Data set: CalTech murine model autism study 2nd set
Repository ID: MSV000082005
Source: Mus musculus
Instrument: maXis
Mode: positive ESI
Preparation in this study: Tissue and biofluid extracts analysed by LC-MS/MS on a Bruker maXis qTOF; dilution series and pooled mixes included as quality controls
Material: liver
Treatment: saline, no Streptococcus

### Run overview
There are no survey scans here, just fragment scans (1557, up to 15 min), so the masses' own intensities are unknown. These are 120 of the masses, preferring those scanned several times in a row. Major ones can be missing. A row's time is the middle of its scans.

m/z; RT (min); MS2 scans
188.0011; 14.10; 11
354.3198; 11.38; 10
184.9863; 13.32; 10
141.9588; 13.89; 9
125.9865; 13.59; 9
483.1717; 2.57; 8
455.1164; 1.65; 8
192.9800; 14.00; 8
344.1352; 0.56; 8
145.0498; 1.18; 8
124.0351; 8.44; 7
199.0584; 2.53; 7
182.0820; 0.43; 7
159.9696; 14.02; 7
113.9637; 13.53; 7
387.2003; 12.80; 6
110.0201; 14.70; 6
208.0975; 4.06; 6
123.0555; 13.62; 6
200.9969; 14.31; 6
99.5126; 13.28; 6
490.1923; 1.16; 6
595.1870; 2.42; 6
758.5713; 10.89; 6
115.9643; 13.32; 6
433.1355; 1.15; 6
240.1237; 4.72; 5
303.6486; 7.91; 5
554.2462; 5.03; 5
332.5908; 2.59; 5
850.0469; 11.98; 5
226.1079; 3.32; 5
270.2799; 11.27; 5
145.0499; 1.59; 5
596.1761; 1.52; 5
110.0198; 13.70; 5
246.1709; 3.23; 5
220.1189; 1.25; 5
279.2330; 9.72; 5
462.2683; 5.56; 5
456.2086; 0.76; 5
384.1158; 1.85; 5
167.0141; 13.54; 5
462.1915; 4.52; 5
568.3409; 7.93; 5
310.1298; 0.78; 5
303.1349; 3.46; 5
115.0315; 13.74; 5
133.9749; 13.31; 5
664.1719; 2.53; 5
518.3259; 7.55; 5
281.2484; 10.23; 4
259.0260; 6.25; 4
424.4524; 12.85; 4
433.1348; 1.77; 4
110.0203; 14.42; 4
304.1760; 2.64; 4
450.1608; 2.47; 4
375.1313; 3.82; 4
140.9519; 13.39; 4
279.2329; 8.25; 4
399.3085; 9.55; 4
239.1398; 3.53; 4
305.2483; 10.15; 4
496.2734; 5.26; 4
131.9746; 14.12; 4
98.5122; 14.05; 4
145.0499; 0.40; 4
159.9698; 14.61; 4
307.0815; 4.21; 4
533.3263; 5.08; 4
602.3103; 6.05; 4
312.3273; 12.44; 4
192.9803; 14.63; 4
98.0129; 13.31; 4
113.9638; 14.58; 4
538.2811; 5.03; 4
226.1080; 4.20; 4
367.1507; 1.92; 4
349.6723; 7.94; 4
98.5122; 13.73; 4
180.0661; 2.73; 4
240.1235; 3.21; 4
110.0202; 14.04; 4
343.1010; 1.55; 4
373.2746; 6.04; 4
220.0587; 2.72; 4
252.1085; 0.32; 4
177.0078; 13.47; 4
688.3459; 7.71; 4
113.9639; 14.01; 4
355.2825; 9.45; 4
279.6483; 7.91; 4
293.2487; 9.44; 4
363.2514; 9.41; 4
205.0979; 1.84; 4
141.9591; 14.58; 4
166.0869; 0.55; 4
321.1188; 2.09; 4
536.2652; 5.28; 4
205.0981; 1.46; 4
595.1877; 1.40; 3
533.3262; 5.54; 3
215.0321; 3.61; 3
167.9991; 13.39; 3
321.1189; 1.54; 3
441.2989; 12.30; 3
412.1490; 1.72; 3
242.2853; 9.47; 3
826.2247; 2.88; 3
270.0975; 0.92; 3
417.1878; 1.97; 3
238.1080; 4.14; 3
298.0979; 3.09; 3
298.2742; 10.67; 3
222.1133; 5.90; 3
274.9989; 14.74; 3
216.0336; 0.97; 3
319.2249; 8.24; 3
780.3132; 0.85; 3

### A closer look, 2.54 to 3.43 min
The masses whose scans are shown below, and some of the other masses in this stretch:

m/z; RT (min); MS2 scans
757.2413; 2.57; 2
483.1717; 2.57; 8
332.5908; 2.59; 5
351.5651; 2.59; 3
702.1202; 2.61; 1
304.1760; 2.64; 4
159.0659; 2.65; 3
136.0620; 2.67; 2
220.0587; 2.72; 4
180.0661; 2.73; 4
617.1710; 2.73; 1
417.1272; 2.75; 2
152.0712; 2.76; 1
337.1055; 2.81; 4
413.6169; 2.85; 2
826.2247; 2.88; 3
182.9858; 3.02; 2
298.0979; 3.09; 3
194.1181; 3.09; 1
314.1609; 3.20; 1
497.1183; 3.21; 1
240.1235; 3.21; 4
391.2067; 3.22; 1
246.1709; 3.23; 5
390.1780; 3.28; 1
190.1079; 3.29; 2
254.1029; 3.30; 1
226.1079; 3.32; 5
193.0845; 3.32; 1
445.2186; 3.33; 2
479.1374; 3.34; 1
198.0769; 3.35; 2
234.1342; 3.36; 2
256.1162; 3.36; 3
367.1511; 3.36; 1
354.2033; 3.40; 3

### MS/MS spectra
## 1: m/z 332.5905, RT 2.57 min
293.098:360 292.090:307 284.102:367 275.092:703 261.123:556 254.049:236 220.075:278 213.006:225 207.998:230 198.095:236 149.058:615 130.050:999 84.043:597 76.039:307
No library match. No confident formula. Fragments with one fitting formula: 130.050 C5H8NO3+, 76.039 C2H6NO2+.

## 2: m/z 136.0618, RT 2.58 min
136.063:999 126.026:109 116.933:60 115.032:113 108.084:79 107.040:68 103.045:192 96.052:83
Best ion formula, uncertain: C5H6N5+.

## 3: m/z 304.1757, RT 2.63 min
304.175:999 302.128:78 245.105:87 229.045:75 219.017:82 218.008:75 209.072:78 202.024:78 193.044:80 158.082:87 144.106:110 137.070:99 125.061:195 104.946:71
Composition C14H26NO6+; not identified further. A better scan would help confirm this.

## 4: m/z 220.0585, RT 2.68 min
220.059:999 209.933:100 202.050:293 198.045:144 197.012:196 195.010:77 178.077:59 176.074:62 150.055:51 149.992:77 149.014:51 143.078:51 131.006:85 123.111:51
Best ion formula, uncertain: C9H11NNaO4+. A better scan would help confirm this.

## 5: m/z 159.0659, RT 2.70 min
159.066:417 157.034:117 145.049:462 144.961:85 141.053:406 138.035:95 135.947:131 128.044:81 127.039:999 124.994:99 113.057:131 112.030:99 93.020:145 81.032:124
Best ion formula, uncertain: C7H11O4+. A better scan would help confirm this.
Peaks:
159.066 = C7H11O4+ precursor
145.049 = C6H9O4+ (loss of CH2)
127.039 = C6H7O3+ (loss of CH4O)

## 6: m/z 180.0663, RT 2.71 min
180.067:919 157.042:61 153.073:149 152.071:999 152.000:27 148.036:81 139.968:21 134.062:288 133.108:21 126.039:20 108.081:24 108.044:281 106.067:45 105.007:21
Likely formula C9H9NO3 ([M+H]+, ion C9H10NO3+). A better scan would help confirm this.
Peaks:
180.067 = C9H10NO3+ precursor
152.071 = C8H10NO2+ (loss of CO)
108.044 = C6H6NO+ (loss of C3H4O2)

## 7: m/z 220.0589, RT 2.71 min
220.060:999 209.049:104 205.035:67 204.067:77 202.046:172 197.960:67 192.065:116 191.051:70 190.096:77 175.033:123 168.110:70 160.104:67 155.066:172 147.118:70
Best ion formula, uncertain: C9H11NNaO4+. A better scan would help confirm this.

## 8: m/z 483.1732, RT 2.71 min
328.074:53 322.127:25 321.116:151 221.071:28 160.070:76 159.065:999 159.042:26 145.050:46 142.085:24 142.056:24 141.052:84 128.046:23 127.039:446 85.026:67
Likely formula C19H30O14 ([M+H]+, ion C19H31O14+).
Peaks:
321.116 = C13H21O9+ (loss of C6H10O5)
159.065 = C7H11O4+
145.050 = C6H9O4+
127.039 = C6H7O3+

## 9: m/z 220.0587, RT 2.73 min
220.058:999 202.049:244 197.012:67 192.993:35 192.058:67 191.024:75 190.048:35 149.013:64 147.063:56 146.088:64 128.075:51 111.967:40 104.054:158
Best ion formula, uncertain: C9H11NNaO4+. A better scan would help confirm this.

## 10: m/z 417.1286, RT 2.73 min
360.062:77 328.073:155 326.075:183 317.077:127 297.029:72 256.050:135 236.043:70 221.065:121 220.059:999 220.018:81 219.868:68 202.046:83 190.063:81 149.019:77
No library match. No confident formula.

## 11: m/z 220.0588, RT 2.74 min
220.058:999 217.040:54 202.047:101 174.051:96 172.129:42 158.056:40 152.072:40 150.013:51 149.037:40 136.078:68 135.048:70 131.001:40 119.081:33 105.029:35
Composition C9H11NNaO4+; not identified further. Another ion of the same compound would help confirm this.

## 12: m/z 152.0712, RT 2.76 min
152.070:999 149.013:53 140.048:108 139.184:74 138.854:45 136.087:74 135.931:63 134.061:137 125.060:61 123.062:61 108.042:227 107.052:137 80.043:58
Likely formula C8H9NO2 ([M+H]+, ion C8H10NO2+).

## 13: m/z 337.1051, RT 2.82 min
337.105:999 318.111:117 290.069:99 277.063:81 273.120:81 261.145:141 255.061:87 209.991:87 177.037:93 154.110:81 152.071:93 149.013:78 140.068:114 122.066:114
Composition C18H18NaO5+; not identified further. Another ion of the same compound would help confirm this.

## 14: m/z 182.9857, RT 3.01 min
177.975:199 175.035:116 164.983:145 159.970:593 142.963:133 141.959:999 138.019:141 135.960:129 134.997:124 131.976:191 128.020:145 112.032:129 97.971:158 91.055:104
Reads as inorganic or metal-containing ion. A better scan would help confirm this.

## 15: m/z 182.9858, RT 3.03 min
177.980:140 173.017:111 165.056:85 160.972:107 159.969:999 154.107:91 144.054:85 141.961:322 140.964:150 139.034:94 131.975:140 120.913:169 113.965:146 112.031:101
Reads as inorganic or metal-containing ion.

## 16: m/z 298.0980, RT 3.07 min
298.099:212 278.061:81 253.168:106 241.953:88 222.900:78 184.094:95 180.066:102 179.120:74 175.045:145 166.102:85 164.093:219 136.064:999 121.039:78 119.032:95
Tentatively 5'-methylthioadenosine, CSCC1OC(n2cnc3c(N)ncnc32)C(O)C1O (C11H15N5O3S, [M+H]+). A better scan would help confirm this.
Peaks:
298.099 = C11H16N5O3S+ precursor
180.066 = C9H10NO3+ (loss of C2H6N4S)
164.093 = C7H10N5+ (loss of C4H6O3S)
136.064 = C7H8N2O+•
121.039 = C6H5N2O+ (loss of C5H11N3O2S)
Structure candidates for C11H15N5O3S [M+H]+, most likely first:
5'-methylthioadenosine, CSCC1OC(n2cnc3c(N)ncnc32)C(O)C1O (53%)
CSC1C(O)C(CO)OC1n1cnc2c(N)ncnc21 (13%)
CC1(n2cnc3c(N)ncnc32)OC(CO)C(O)C1S (4%)
something else (30%)

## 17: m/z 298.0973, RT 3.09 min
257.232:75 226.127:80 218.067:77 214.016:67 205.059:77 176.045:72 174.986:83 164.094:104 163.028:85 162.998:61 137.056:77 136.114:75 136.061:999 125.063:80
Likely 5'-methylthioadenosine, CSCC1OC(n2cnc3c(N)ncnc32)C(O)C1O (C11H15N5O3S, [M+H]+).
Peaks:
218.067 = C9H8N5O2+
176.045 = C8H6N3O2+ (loss of C3H10N2OS)
164.094 = C7H10N5+ (loss of C4H6O3S)
136.061 = C5H6N5+ protonated adenine
Structure candidates for C11H15N5O3S [M+H]+, most likely first:
5'-methylthioadenosine, CSCC1OC(n2cnc3c(N)ncnc32)C(O)C1O (77%)
something else (23%)

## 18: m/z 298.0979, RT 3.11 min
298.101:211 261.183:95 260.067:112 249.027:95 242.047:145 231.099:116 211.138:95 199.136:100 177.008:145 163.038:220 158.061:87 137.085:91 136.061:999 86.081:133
Tentatively 5'-methylthioadenosine, CSCC1OC(n2cnc3c(N)ncnc32)C(O)C1O or a related isomer (C11H15N5O3S, [M+H]+).
Peaks:
298.101 = C11H16N5O3S+ precursor
242.047 = C8H10N4O3S+•
163.038 = C7H5N3O2+•
136.061 = C5H6N5+ (loss of C6H10O3S)
Structure candidates for C11H15N5O3S [M+H]+, most likely first:
5'-methylthioadenosine, CSCC1OC(n2cnc3c(N)ncnc32)C(O)C1O (43%)
CSC1C(O)C(CO)OC1n1cnc2c(N)ncnc21 (7%)
CC1(n2cnc3c(N)ncnc32)OC(CO)C(O)C1S (6%)
something else (44%)

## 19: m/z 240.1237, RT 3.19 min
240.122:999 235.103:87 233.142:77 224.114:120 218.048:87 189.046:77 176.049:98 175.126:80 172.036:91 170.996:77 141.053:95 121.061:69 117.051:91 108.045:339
Best ion formula, uncertain: C12H18NO4+. A better scan would help confirm this.

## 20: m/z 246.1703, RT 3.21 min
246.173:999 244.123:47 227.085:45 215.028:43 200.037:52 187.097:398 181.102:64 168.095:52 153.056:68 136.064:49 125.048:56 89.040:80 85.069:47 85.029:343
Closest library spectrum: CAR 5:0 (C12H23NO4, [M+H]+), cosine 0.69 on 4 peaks; too weak to name it. No confident formula. Precursor loses C3H9N to 187.097. Fragments with one fitting formula: 85.029 C4H5O2+.

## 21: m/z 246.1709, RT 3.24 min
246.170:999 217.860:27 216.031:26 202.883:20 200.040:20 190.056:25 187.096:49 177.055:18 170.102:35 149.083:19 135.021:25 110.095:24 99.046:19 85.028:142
Best ion formula, uncertain: C12H24NO4+.

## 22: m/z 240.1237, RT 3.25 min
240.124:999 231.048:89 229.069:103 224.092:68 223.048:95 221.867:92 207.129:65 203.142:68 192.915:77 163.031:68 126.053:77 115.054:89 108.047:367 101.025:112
Best ion formula, uncertain: C12H18NO4+. A better scan would help confirm this.

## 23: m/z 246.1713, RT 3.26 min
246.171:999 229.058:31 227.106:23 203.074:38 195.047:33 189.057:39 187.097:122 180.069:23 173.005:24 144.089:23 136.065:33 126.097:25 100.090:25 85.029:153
Best ion formula, uncertain: C12H24NO4+.

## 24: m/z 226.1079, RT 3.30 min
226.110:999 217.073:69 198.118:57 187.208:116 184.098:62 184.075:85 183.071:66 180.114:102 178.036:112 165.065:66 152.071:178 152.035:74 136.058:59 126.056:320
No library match. No confident formula. Precursor loses C2H2O to 184.098.

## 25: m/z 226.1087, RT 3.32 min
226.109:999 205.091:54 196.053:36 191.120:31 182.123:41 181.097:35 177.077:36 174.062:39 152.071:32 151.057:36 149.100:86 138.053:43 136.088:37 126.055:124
Best ion formula, uncertain: C11H16NO4+. A better scan would help confirm this.

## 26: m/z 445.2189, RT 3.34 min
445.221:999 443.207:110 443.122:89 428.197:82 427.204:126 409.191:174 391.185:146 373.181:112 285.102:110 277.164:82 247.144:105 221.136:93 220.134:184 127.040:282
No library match. No confident formula. Precursor loses 3 H2O to 391.185. Fragments with one fitting formula: 127.040 C6H7O3+.

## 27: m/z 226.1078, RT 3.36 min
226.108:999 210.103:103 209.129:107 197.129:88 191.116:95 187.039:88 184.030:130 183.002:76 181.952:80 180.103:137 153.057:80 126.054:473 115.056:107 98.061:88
Likely formula C11H15NO4 ([M+H]+, ion C11H16NO4+).

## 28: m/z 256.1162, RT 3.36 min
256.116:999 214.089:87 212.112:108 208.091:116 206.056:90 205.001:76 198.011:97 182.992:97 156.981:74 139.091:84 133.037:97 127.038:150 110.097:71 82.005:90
Best ion formula, uncertain: C10H19NNaO5+. Another ion of the same compound would help confirm this.

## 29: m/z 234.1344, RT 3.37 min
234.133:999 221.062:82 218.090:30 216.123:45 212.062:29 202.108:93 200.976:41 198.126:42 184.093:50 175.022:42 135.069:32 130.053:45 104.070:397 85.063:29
Likely formula C10H19NO5 ([M+H]+, ion C10H20NO5+).
Peaks:
234.133 = C10H20NO5+ precursor
216.123 = C10H18NO4+ (loss of H2O)
202.108 = C9H16NO4+ (loss of CH4O)
104.070 = C4H10NO2+ (loss of C6H10O3)
Structure candidates for C10H19NO5 [M+H]+, most likely first:
Hopantenic acid, CC(C)(CO)C(O)C(=O)NCCCC(=O)O (10%)
Methyl pantothenate, COC(=O)CCNC(=O)C(O)C(C)(C)CO (7%)
something else (83%)

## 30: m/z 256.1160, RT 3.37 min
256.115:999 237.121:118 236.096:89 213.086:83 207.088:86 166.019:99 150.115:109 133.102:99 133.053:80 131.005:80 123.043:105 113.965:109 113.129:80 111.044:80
Appears at about the same time as scan 29, and together they fit one molecule, C10H19NO5, as [M+H]+ there and [M+Na]+ here. So this ion is probably C10H19NNaO5+.

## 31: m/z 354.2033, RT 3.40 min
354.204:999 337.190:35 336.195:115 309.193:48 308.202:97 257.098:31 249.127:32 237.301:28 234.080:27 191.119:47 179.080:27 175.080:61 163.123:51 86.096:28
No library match. No confident formula. Fragments with one fitting formula: 86.096 C5H12N+.

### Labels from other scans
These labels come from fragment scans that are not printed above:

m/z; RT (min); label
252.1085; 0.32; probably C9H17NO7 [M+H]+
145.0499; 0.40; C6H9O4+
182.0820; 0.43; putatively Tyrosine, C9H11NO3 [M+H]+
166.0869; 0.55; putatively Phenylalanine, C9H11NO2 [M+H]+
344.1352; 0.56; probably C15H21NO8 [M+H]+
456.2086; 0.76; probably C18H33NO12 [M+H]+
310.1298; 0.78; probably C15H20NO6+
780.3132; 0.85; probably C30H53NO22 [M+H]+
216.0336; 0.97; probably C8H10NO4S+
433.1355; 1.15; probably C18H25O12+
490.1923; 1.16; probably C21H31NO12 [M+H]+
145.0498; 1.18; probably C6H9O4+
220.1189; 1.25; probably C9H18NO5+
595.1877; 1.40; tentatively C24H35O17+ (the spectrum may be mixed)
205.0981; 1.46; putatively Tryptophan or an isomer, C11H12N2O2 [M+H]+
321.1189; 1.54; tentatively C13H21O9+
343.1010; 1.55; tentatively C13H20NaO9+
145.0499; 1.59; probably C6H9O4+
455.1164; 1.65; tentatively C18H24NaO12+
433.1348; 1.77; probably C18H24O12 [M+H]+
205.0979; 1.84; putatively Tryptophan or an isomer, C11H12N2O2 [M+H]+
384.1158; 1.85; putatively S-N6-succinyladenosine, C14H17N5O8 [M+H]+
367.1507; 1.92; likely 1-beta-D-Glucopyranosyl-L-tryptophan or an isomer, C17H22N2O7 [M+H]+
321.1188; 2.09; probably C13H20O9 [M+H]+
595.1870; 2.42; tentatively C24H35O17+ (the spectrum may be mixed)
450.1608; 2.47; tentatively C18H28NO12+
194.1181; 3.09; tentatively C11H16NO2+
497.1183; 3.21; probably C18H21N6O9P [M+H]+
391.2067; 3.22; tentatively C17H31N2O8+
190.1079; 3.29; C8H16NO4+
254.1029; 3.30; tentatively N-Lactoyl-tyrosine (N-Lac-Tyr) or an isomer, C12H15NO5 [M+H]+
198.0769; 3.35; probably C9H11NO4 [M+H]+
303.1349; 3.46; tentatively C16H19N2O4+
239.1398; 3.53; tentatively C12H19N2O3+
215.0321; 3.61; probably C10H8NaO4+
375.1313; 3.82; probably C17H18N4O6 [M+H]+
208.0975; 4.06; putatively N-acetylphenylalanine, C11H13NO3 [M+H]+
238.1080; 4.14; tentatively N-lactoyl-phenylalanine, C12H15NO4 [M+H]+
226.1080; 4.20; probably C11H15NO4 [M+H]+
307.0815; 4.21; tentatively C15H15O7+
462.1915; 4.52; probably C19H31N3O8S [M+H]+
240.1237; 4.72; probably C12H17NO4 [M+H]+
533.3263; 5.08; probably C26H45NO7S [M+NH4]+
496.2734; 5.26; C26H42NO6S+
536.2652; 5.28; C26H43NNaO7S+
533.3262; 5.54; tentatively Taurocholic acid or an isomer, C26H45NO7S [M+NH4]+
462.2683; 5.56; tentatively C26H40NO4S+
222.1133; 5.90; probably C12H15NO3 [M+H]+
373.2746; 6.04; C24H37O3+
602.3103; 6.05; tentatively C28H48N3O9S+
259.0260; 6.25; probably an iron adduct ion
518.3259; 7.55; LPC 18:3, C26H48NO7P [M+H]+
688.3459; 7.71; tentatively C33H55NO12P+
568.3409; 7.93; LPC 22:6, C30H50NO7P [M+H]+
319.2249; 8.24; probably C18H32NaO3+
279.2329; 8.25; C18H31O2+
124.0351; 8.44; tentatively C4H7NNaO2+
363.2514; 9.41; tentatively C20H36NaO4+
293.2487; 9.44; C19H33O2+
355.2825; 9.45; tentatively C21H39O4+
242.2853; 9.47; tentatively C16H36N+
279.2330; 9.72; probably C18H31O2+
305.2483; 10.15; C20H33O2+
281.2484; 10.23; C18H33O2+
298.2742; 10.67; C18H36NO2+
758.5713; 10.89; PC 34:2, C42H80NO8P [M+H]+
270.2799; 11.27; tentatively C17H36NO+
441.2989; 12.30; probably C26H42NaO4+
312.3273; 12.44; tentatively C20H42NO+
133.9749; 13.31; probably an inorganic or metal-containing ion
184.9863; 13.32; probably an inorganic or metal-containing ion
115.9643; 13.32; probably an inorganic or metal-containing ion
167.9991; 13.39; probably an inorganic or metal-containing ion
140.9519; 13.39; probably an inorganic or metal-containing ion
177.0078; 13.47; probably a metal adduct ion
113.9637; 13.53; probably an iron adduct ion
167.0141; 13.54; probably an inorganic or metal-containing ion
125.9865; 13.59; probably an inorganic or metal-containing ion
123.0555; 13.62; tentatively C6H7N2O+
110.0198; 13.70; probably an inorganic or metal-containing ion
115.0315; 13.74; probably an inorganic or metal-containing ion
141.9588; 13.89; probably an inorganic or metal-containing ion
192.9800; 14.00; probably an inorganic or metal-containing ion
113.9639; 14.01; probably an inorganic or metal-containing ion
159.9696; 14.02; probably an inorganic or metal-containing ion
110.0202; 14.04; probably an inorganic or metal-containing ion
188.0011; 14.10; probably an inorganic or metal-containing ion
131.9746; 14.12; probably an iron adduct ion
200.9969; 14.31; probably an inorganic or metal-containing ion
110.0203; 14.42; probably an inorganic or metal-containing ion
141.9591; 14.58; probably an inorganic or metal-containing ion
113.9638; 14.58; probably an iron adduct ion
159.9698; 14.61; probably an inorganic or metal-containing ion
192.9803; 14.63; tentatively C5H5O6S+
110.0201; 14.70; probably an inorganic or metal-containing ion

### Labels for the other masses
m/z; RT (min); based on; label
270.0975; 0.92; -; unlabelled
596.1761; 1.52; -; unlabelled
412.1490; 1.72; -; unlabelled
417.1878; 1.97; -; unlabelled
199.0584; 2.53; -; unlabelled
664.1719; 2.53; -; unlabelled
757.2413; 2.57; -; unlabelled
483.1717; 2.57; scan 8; probably C19H30O14 [M+H]+
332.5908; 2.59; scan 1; unlabelled
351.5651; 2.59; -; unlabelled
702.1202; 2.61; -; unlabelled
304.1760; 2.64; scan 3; probably C14H26NO6+
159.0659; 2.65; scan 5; tentatively C7H11O4+
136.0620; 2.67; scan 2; tentatively C5H6N5+
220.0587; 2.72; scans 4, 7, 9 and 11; tentatively C9H11NNaO4+
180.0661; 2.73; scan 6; probably C9H9NO3 [M+H]+
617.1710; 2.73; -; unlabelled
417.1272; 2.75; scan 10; unlabelled
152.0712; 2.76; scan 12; probably C8H9NO2 [M+H]+
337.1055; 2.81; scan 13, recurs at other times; probably C18H18NaO5+ (perhaps background, or a peak's tail)
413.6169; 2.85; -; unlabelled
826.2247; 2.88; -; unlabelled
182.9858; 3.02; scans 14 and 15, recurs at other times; probably an inorganic or metal-containing ion (perhaps background, or a peak's tail)
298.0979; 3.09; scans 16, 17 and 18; likely 5'-methylthioadenosine, C11H15N5O3S [M+H]+
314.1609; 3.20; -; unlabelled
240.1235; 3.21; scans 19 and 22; tentatively C12H18NO4+
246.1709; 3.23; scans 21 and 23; tentatively C12H24NO4+
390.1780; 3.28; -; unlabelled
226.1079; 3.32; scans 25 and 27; probably C11H15NO4 [M+H]+
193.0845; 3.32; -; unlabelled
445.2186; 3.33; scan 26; unlabelled
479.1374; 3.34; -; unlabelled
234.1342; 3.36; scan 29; probably C10H19NO5 [M+H]+
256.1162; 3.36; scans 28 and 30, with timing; probably [M+Na]+ of the molecule that gives 234.1342 (C10H19NO5)
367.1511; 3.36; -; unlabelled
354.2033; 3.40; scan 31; unlabelled
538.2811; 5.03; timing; probably [M+Na]+ of the molecule that gives 533.3263 (C26H45NO7S)
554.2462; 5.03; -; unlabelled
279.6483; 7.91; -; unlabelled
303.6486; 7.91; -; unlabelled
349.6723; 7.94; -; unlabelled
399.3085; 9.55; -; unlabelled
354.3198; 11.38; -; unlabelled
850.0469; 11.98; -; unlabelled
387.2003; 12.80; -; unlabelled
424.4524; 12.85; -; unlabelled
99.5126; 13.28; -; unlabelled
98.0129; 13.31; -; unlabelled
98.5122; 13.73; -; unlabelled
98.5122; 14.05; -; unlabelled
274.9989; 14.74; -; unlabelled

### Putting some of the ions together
- At 3.36 min, 2 masses probably come from one molecule, C10H19NO5: 234.1342 [M+H]+ and 256.1162 [M+Na]+.
- At 5.08 min, 2 masses probably come from one molecule, C26H45NO7S: 533.3263 [M+NH4]+ and 538.2811 [M+Na]+.